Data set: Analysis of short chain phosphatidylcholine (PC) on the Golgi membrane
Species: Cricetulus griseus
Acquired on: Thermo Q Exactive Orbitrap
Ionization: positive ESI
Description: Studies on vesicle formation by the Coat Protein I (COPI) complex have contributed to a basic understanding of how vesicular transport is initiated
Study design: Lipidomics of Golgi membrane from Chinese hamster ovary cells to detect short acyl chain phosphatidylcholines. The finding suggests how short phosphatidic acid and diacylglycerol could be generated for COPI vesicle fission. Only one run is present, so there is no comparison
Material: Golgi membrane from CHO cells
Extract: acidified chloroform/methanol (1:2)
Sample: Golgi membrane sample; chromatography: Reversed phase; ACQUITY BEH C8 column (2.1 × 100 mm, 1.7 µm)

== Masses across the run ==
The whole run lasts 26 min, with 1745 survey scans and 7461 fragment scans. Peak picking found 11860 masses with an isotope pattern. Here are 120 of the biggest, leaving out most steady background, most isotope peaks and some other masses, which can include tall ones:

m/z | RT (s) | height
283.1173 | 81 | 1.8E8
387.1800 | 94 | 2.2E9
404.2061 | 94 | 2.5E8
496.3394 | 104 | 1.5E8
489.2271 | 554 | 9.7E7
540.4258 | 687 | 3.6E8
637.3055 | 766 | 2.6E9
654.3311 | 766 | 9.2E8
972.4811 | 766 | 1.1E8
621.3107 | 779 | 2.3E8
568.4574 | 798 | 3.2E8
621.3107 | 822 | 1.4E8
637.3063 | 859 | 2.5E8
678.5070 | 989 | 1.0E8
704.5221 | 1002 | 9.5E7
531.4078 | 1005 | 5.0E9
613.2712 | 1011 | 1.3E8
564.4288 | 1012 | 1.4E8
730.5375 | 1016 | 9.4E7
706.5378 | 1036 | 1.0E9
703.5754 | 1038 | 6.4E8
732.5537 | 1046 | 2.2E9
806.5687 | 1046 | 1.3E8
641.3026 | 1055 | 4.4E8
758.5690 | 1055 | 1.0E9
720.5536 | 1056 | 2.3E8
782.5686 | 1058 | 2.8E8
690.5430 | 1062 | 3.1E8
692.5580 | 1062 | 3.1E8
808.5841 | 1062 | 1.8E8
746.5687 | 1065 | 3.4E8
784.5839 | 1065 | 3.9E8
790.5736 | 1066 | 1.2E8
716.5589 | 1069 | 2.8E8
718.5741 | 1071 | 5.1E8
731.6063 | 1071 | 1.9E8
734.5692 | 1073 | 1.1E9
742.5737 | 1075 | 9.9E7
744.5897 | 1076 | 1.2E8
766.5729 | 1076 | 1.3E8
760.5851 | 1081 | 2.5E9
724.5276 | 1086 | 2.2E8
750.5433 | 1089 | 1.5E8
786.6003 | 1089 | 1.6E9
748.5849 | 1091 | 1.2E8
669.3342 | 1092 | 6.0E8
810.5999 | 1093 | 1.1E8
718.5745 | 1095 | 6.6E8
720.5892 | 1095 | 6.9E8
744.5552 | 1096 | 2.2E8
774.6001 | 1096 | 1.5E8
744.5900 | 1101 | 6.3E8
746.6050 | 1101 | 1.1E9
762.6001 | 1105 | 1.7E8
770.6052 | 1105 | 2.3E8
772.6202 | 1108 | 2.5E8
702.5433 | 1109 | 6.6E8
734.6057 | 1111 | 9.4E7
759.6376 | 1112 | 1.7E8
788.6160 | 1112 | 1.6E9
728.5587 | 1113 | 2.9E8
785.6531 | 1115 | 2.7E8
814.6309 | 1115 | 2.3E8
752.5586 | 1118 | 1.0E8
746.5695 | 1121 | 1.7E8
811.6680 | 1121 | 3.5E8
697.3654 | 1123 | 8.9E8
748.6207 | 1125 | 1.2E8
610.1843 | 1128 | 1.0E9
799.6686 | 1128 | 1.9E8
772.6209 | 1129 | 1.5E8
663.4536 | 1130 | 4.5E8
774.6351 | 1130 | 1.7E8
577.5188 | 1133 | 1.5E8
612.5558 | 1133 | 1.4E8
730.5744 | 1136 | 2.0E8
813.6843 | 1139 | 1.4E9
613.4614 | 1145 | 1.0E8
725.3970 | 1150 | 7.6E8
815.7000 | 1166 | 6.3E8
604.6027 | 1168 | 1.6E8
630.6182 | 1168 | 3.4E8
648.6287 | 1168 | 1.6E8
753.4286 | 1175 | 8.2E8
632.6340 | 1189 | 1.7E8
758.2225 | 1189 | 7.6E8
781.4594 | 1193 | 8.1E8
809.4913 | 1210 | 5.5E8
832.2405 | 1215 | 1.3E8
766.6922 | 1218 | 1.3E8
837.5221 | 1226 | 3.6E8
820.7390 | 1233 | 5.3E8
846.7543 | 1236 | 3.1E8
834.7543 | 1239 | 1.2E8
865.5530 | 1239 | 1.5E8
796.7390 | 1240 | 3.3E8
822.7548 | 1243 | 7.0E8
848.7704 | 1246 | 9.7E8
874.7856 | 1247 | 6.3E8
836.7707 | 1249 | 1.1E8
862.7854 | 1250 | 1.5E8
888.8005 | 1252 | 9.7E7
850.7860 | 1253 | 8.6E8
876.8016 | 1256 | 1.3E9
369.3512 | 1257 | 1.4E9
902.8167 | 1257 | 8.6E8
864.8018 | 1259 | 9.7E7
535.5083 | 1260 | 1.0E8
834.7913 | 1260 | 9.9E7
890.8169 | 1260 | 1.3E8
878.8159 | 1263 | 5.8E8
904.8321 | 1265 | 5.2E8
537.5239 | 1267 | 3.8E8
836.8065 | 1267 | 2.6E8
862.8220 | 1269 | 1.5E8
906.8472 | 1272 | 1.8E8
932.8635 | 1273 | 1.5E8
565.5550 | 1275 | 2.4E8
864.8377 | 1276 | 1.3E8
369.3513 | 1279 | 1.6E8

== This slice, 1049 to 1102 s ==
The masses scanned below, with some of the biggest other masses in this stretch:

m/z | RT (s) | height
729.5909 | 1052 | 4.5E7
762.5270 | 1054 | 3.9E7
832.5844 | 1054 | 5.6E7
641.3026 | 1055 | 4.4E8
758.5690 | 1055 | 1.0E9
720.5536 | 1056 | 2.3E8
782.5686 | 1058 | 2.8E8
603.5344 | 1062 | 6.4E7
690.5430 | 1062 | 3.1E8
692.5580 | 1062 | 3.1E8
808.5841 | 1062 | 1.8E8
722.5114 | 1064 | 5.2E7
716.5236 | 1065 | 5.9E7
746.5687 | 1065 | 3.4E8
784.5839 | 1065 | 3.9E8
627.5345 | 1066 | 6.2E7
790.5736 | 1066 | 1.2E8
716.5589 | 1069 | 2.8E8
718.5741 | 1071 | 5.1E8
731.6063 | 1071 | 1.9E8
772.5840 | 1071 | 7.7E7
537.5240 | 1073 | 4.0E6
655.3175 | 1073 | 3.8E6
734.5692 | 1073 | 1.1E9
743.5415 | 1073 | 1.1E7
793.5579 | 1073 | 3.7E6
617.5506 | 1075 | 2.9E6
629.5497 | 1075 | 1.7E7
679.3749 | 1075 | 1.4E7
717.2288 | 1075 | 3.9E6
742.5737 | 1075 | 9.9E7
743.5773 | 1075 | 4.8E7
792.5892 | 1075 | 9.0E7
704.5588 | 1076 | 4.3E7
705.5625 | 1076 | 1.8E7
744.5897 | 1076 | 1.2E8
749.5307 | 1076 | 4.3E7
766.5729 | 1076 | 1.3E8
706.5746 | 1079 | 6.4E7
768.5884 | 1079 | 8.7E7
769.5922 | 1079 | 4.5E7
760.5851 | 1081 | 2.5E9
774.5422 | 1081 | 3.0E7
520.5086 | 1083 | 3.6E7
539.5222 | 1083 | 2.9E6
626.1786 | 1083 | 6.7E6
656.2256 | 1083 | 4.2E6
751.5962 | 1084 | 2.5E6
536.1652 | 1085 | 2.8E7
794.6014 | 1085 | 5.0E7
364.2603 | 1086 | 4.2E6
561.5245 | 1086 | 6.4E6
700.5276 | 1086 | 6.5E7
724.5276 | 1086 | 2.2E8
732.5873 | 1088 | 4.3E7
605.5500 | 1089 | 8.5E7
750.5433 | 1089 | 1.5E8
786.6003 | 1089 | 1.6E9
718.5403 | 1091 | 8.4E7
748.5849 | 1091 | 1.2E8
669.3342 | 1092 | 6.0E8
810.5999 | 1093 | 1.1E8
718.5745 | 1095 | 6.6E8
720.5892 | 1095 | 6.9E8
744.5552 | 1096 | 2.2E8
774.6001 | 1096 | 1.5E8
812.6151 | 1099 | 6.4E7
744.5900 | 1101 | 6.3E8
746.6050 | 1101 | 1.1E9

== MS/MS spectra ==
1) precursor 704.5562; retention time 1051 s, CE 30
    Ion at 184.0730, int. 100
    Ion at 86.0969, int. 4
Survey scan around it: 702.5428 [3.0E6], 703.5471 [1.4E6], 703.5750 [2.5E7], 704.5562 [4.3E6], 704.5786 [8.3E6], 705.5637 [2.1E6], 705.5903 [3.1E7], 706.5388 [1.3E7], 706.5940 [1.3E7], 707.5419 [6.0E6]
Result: Probably PC O-31:1, C39H78NO7P, as [M+H]+. The spectrum may be mixed.
Peak assignments: 86.0969 C5H12N+ | 184.0730 C5H15NO4P+

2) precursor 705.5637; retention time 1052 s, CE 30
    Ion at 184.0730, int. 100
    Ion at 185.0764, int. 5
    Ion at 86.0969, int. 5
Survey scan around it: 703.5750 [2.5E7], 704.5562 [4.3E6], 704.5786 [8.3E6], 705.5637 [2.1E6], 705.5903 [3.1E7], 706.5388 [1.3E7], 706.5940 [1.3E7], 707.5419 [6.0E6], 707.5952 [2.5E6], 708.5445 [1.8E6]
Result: Probably PC O-31:1, C39H78NO7P, as [M+H]+. The selected precursor is its M+1 isotope peak. The spectrum may be mixed.

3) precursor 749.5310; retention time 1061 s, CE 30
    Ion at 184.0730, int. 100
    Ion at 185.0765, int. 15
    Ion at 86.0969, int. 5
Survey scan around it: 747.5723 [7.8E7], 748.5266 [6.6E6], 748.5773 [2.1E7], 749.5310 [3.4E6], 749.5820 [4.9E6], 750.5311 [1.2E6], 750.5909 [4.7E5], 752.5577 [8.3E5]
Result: Ion formula probably C43H75NO7P+. The spectrum may be mixed.

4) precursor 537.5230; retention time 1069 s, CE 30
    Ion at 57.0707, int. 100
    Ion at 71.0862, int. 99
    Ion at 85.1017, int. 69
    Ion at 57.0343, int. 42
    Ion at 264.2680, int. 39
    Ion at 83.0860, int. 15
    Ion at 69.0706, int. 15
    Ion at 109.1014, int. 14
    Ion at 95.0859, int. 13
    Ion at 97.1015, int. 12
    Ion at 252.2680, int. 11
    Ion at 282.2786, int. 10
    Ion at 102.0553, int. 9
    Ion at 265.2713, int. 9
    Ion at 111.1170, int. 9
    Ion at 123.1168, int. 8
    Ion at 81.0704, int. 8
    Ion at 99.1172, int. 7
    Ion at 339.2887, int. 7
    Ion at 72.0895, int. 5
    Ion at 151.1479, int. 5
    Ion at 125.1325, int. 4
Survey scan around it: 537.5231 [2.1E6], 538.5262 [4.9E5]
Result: Ion formula probably C35H69O3+.
Peak assignments: 57.0343 C3H5O+ | 57.0707 C4H9+ | 69.0706 C5H9+ | 71.0862 C5H11+ | 81.0704 C6H9+ | 83.0860 C6H11+ | 85.1017 C6H13+ | 95.0859 C7H11+ | 97.1015 C7H13+ | 99.1172 C7H15+ | 109.1014 C8H13+ | 111.1170 C8H15+ | 125.1325 C9H17+ | 151.1479 C11H19+

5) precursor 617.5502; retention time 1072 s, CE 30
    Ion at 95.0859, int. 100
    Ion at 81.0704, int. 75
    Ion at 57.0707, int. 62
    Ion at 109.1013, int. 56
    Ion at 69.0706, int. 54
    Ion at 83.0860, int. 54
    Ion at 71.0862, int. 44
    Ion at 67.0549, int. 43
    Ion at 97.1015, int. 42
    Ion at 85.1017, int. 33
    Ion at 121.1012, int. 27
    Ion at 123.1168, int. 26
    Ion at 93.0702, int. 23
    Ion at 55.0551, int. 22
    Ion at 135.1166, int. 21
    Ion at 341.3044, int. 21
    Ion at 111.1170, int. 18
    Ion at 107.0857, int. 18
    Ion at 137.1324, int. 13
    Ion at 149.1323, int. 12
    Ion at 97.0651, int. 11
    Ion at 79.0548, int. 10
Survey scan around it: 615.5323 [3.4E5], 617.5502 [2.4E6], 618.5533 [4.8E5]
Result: Ion formula probably C40H73O4+.
Peak assignments: 55.0551 C4H7+ | 57.0707 C4H9+ | 67.0549 C5H7+ | 69.0706 C5H9+ | 71.0862 C5H11+ | 79.0548 C6H7+ | 81.0704 C6H9+ | 83.0860 C6H11+ | 85.1017 C6H13+ | 93.0702 C7H9+ | 95.0859 C7H11+ | 97.0651 C6H9O+ | 97.1015 C7H13+ | 107.0857 C8H11+ | 109.1013 C8H13+ | 111.1170 C8H15+ | 121.1012 C9H13+ | 135.1166 C10H15+ | 137.1324 C10H17+ | 149.1323 C11H17+ | 341.3044 C21H41O3+

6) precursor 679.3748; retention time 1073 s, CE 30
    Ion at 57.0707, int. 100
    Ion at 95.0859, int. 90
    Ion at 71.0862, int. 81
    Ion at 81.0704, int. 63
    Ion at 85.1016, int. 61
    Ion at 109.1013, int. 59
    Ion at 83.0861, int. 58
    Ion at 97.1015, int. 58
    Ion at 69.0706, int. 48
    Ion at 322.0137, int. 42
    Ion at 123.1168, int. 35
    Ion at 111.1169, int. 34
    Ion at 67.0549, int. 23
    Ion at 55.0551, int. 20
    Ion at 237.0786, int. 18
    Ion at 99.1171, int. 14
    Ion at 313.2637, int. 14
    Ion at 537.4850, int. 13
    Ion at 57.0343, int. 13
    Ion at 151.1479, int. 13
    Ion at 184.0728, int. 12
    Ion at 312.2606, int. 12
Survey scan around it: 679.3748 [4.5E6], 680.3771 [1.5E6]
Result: Low-mass fragments fit 151.1479 C11H19+, 111.1169 C8H15+, 109.1013 C8H13+, 99.1171 C7H15+, 97.1015 C7H13+, 95.0859 C7H11+, 85.1016 C6H13+, 83.0861 C6H11+, 81.0704 C6H9+, 71.0862 C5H11+, 69.0706 C5H9+, 67.0549 C5H7+.

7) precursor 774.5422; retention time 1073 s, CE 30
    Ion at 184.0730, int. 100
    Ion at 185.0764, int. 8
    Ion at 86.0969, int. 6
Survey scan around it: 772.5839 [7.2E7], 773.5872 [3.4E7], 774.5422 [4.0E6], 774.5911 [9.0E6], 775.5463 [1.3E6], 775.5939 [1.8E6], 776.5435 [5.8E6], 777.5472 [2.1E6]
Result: Ion formula probably C45H77NO7P+. Another ion of the same compound would help confirm this. The spectrum may be mixed.
Peak assignments: 86.0969 C5H12N+ | 184.0730 C5H15NO4P+

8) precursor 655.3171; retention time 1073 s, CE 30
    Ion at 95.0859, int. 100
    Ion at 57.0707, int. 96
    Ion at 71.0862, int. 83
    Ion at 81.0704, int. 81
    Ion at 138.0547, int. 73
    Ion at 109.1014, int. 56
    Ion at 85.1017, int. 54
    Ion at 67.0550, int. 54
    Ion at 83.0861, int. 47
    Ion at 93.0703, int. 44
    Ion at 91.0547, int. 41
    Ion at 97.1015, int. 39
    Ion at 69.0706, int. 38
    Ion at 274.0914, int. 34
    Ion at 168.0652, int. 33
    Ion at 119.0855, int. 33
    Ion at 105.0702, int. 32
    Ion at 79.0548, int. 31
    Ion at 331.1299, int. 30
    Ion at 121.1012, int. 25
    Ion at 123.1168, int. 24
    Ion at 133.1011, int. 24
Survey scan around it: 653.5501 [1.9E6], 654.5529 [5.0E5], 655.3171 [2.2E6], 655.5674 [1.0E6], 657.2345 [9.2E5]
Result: Low-mass fragments fit 133.1011 C10H13+, 121.1012 C9H13+, 119.0855 C9H11+, 109.1014 C8H13+, 105.0702 C8H9+, 97.1015 C7H13+, 95.0859 C7H11+, 93.0703 C7H9+, 91.0547 C7H7+, 85.1017 C6H13+, 83.0861 C6H11+, 81.0704 C6H9+, 79.0548 C6H7+, 71.0862 C5H11+, 69.0706 C5H9+, 67.0550 C5H7+.

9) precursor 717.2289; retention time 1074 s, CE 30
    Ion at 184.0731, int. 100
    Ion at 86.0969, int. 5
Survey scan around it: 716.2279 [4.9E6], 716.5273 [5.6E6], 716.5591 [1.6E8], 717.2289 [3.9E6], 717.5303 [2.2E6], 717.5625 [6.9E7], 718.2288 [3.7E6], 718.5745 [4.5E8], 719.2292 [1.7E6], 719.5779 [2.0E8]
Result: No annotation. The spectrum may be mixed.

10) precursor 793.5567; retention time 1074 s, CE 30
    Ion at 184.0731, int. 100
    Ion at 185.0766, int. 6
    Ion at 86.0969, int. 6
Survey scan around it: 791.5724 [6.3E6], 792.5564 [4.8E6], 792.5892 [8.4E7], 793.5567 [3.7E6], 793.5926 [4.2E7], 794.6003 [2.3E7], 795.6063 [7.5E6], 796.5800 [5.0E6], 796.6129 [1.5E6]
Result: Ion formula probably C45H79NO8P+. The spectrum may be mixed.

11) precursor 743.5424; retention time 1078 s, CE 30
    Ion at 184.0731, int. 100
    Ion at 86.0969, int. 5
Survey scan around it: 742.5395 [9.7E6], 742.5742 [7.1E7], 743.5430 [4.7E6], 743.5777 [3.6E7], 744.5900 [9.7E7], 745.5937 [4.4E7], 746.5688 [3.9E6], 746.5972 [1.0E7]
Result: Probably PE 36:3, C41H76NO8P, as [M+H]+. The selected precursor is its M+1 isotope peak. The spectrum may be mixed.

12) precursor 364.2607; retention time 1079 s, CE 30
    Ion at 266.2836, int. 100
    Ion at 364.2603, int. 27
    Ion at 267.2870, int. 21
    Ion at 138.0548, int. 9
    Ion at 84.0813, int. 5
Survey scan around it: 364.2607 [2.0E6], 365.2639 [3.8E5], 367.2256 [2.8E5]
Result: Ion formula probably C18H39NO4P+.

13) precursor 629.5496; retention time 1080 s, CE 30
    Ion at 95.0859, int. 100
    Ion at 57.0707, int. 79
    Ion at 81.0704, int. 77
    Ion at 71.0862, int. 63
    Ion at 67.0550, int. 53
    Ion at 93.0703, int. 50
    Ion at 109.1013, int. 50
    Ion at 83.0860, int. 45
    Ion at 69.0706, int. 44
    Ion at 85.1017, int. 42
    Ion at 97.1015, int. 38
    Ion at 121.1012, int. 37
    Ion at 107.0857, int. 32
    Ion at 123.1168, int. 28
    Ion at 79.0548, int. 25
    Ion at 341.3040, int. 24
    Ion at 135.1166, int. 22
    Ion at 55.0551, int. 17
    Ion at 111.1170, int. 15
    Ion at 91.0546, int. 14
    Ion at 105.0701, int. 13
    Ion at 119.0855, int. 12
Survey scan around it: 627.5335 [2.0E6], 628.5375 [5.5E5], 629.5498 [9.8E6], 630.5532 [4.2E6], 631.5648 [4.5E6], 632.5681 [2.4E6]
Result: Ion formula probably C41H73O4+.
Peak assignments: 55.0551 C4H7+ | 57.0707 C4H9+ | 67.0550 C5H7+ | 69.0706 C5H9+ | 71.0862 C5H11+ | 79.0548 C6H7+ | 81.0704 C6H9+ | 83.0860 C6H11+ | 85.1017 C6H13+ | 91.0546 C7H7+ | 93.0703 C7H9+ | 95.0859 C7H11+ | 97.1015 C7H13+ | 105.0701 C8H9+ | 107.0857 C8H11+ | 109.1013 C8H13+ | 111.1170 C8H15+ | 119.0855 C9H11+ | 121.1012 C9H13+ | 135.1166 C10H15+

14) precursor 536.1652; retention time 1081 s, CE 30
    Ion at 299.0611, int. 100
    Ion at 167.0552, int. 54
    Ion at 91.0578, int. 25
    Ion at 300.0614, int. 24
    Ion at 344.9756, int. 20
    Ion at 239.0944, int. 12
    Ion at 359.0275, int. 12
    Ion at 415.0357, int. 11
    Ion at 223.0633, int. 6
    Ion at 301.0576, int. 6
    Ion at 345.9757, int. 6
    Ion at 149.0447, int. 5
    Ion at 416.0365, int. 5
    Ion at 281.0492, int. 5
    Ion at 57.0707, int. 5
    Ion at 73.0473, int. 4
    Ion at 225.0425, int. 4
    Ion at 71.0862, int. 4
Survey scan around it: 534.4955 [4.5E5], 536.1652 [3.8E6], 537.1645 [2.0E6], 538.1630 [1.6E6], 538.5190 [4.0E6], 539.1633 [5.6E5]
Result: Likely siloxane background ion.

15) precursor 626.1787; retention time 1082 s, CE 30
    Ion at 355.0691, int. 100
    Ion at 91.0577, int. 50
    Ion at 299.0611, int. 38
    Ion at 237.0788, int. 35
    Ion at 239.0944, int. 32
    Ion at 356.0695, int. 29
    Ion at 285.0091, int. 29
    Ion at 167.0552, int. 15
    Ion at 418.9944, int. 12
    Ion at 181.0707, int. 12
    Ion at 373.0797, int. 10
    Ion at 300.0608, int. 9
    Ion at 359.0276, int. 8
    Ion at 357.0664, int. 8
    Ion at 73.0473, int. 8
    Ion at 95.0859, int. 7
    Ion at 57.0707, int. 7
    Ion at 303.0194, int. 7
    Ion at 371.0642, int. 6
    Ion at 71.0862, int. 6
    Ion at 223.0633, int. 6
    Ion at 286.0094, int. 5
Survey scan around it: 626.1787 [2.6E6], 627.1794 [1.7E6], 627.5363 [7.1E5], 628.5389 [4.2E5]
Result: Likely siloxane background ion.

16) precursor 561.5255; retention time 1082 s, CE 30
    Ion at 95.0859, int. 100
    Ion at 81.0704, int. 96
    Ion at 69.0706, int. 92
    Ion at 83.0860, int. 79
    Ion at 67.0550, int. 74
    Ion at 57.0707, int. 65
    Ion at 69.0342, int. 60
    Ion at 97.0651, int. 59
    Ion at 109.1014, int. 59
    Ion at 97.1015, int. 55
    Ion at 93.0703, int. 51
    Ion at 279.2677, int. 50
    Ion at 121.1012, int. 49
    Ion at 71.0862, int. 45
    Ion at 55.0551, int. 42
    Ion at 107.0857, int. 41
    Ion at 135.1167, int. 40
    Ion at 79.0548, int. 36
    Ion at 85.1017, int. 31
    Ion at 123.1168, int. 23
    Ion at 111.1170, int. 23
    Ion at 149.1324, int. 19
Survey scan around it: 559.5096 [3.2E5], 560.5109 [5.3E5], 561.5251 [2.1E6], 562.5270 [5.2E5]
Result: Ion formula probably C37H69O3+.
Peak assignments: 55.0551 C4H7+ | 57.0707 C4H9+ | 67.0550 C5H7+ | 69.0342 C4H5O+ | 69.0706 C5H9+ | 71.0862 C5H11+ | 79.0548 C6H7+ | 81.0704 C6H9+ | 83.0860 C6H11+ | 85.1017 C6H13+ | 93.0703 C7H9+ | 95.0859 C7H11+ | 97.0651 C6H9O+ | 97.1015 C7H13+ | 107.0857 C8H11+ | 109.1014 C8H13+ | 111.1170 C8H15+ | 121.1012 C9H13+ | 135.1167 C10H15+ | 149.1324 C11H17+

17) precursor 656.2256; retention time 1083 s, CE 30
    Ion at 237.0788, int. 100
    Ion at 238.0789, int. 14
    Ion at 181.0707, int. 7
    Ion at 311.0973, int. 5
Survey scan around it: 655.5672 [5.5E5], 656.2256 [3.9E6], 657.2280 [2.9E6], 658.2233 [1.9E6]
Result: Unknown.

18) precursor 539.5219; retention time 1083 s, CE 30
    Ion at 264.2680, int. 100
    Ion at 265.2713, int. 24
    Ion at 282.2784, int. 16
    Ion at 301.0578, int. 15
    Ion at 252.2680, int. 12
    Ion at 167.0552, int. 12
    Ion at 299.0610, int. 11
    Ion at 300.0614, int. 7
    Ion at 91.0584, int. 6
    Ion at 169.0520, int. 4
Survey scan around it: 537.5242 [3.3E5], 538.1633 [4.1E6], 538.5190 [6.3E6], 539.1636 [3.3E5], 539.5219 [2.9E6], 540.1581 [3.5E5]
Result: Ion formula C34H68NO3+; adduct and structure open. The selected precursor is its M+1 isotope peak.

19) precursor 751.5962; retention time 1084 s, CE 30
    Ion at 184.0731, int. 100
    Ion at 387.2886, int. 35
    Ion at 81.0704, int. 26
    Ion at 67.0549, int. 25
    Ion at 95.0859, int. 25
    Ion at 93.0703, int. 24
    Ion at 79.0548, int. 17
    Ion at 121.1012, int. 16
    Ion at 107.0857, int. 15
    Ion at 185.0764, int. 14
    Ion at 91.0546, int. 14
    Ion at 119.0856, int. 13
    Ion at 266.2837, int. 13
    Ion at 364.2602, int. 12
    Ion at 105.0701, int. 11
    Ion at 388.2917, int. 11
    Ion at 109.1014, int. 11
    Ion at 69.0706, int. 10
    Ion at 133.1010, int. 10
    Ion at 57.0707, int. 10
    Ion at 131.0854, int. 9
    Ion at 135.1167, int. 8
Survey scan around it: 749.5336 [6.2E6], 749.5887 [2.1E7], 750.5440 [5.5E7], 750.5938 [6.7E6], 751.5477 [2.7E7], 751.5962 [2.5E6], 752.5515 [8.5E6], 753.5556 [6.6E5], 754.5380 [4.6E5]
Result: Low-mass fragments fit 135.1167 C10H15+, 133.1010 C10H13+, 131.0854 C10H11+, 121.1012 C9H13+, 119.0856 C9H11+, 109.1014 C8H13+, 107.0857 C8H11+, 105.0701 C8H9+, 95.0859 C7H11+, 93.0703 C7H9+, 91.0546 C7H7+, 81.0704 C6H9+, 79.0548 C6H7+, 69.0706 C5H9+, 67.0549 C5H7+. The spectrum may be mixed.

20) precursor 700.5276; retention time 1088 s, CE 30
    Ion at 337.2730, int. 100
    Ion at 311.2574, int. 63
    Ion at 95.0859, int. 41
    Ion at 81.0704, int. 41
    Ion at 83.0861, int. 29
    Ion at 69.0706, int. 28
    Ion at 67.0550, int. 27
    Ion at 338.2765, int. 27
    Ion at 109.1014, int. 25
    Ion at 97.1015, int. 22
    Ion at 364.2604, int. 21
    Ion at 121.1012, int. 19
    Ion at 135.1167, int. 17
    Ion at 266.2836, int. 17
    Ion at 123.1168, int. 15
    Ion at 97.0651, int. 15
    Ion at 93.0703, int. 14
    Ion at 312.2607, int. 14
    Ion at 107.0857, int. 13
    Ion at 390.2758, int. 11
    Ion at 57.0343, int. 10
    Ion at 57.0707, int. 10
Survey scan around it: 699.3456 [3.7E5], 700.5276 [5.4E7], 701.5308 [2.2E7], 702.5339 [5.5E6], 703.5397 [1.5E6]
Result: Ion formula C39H75NO7P+; adduct and structure open. Class: Glycerophospholipids.
Peak assignments: 57.0343 C3H5O+ | 57.0707 C4H9+ | 67.0550 C5H7+ | 69.0706 C5H9+ | 81.0704 C6H9+ | 83.0861 C6H11+ | 93.0703 C7H9+ | 95.0859 C7H11+ | 97.0651 C6H9O+ | 97.1015 C7H13+ | 107.0857 C8H11+ | 109.1014 C8H13+ | 121.1012 C9H13+ | 135.1167 C10H15+ | 364.2604 C22H36O4+• | 390.2758 C24H38O4+•

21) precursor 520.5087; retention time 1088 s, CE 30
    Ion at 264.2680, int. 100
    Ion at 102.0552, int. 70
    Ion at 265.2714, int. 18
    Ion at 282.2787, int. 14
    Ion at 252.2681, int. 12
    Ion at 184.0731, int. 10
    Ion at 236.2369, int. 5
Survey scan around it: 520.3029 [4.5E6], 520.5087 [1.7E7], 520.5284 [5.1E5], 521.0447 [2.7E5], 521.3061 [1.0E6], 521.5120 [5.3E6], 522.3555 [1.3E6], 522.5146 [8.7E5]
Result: Cer 18:1;O2/16:0, C34H67NO3, [M+H-H2O]+; ceramide by its class-specific fragments. Double-bond positions are not determined.
Peak assignments: 102.0552 C4H8NO2+ | 236.2369 C16H30N+ | 282.2787 C18H36NO+

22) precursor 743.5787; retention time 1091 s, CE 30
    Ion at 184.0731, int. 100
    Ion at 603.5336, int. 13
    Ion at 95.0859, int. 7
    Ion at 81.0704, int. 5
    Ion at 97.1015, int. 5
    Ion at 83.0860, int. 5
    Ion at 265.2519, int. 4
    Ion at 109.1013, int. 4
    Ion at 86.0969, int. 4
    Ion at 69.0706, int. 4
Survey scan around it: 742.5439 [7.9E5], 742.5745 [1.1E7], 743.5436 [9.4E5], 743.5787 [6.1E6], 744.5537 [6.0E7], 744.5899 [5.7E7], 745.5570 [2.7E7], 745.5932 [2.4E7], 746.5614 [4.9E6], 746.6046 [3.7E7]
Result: Probably PC O-34:3, C42H80NO7P, as [M+H]+. The selected precursor is its M+1 isotope peak.

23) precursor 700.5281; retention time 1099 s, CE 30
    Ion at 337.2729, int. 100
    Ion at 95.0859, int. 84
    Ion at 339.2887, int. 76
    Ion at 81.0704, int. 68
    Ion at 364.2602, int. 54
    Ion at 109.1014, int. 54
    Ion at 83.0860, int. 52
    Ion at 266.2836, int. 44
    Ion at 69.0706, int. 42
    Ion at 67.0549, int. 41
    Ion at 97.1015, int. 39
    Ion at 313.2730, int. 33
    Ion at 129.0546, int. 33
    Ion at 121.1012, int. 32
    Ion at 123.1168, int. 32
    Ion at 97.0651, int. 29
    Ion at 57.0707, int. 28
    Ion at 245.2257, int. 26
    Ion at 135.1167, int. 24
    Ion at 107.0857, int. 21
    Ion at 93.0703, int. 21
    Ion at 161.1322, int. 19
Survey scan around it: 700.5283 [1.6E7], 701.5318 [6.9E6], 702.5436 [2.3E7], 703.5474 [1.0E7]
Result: Ion formula C39H75NO7P+; adduct and structure open. Class: Glycerophospholipids.
Peak assignments: 57.0707 C4H9+ | 67.0549 C5H7+ | 69.0706 C5H9+ | 81.0704 C6H9+ | 83.0860 C6H11+ | 93.0703 C7H9+ | 95.0859 C7H11+ | 97.0651 C6H9O+ | 97.1015 C7H13+ | 107.0857 C8H11+ | 109.1014 C8H13+ | 121.1012 C9H13+ | 129.0546 C6H9O3+ | 135.1167 C10H15+ | 161.1322 C12H17+ | 364.2602 C22H36O4+•

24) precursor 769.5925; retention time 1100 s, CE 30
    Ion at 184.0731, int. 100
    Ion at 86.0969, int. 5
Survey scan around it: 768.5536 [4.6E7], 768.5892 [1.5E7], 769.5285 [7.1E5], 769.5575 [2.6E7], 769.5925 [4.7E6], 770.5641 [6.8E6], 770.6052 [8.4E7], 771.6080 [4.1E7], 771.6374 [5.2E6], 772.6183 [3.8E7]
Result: Probably PC O-36:4, C44H82NO7P, as [M+H]+. The selected precursor is its M+1 isotope peak. The spectrum may be mixed.

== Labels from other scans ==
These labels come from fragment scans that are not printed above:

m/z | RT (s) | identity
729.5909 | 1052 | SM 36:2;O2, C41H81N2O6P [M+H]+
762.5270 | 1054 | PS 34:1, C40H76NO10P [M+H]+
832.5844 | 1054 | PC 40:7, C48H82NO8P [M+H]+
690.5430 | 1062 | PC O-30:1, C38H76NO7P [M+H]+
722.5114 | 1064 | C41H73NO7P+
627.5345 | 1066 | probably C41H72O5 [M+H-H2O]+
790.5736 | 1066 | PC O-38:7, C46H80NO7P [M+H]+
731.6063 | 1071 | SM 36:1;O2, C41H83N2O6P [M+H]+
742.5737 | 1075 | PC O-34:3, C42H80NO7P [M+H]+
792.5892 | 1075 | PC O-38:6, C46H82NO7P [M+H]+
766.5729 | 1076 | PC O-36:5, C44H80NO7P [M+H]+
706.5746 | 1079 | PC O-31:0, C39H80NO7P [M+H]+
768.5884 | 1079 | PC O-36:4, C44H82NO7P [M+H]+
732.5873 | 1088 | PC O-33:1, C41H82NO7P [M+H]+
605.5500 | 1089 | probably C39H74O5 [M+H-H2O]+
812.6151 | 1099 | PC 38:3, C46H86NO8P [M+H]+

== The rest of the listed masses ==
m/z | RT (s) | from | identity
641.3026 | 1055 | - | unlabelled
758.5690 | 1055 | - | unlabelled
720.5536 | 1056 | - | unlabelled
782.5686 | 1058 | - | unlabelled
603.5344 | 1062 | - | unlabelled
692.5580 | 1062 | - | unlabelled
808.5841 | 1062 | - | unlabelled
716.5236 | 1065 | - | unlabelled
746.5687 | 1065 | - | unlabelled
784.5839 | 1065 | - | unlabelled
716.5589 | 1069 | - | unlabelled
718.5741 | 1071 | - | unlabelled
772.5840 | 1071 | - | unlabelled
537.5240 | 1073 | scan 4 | tentatively C35H69O3+
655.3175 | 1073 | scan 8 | unlabelled
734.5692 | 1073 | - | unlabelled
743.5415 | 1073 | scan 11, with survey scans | probably an isotope peak of 742.5381
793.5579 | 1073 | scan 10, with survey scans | probably an isotope peak of 792.5555
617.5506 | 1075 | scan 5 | tentatively C40H73O4+
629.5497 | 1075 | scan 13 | tentatively C41H73O4+
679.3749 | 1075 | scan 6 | unlabelled
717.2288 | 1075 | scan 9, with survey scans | probably an isotope peak of 716.2287
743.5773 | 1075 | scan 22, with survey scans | probably an isotope peak of 742.5737
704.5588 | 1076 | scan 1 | likely PC O-31:1, C39H78NO7P [M+H]+ (the spectrum may be mixed)
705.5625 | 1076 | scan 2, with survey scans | probably an isotope peak of 704.5588
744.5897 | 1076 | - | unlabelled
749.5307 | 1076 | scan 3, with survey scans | probably an isotope peak of 748.5275
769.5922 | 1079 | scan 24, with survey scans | probably an isotope peak of 768.5884
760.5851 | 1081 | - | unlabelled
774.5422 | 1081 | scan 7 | tentatively C45H77NO7P+ (the spectrum may be mixed)
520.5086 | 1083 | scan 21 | Cer 18:1;O2/16:0, C34H67NO3 [M+H-H2O]+
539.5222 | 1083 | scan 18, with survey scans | probably an isotope peak of 538.5190
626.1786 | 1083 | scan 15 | probably a siloxane background ion
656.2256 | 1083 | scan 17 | unlabelled
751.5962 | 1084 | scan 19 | unlabelled
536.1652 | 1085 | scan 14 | probably a siloxane background ion
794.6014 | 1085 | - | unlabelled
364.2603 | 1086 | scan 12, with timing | C18H39NO4P+, probably an in-source fragment of the molecule that gives 700.5276 (C39H75NO7P+)
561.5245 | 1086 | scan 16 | tentatively C37H69O3+
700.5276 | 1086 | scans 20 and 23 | C39H75NO7P+
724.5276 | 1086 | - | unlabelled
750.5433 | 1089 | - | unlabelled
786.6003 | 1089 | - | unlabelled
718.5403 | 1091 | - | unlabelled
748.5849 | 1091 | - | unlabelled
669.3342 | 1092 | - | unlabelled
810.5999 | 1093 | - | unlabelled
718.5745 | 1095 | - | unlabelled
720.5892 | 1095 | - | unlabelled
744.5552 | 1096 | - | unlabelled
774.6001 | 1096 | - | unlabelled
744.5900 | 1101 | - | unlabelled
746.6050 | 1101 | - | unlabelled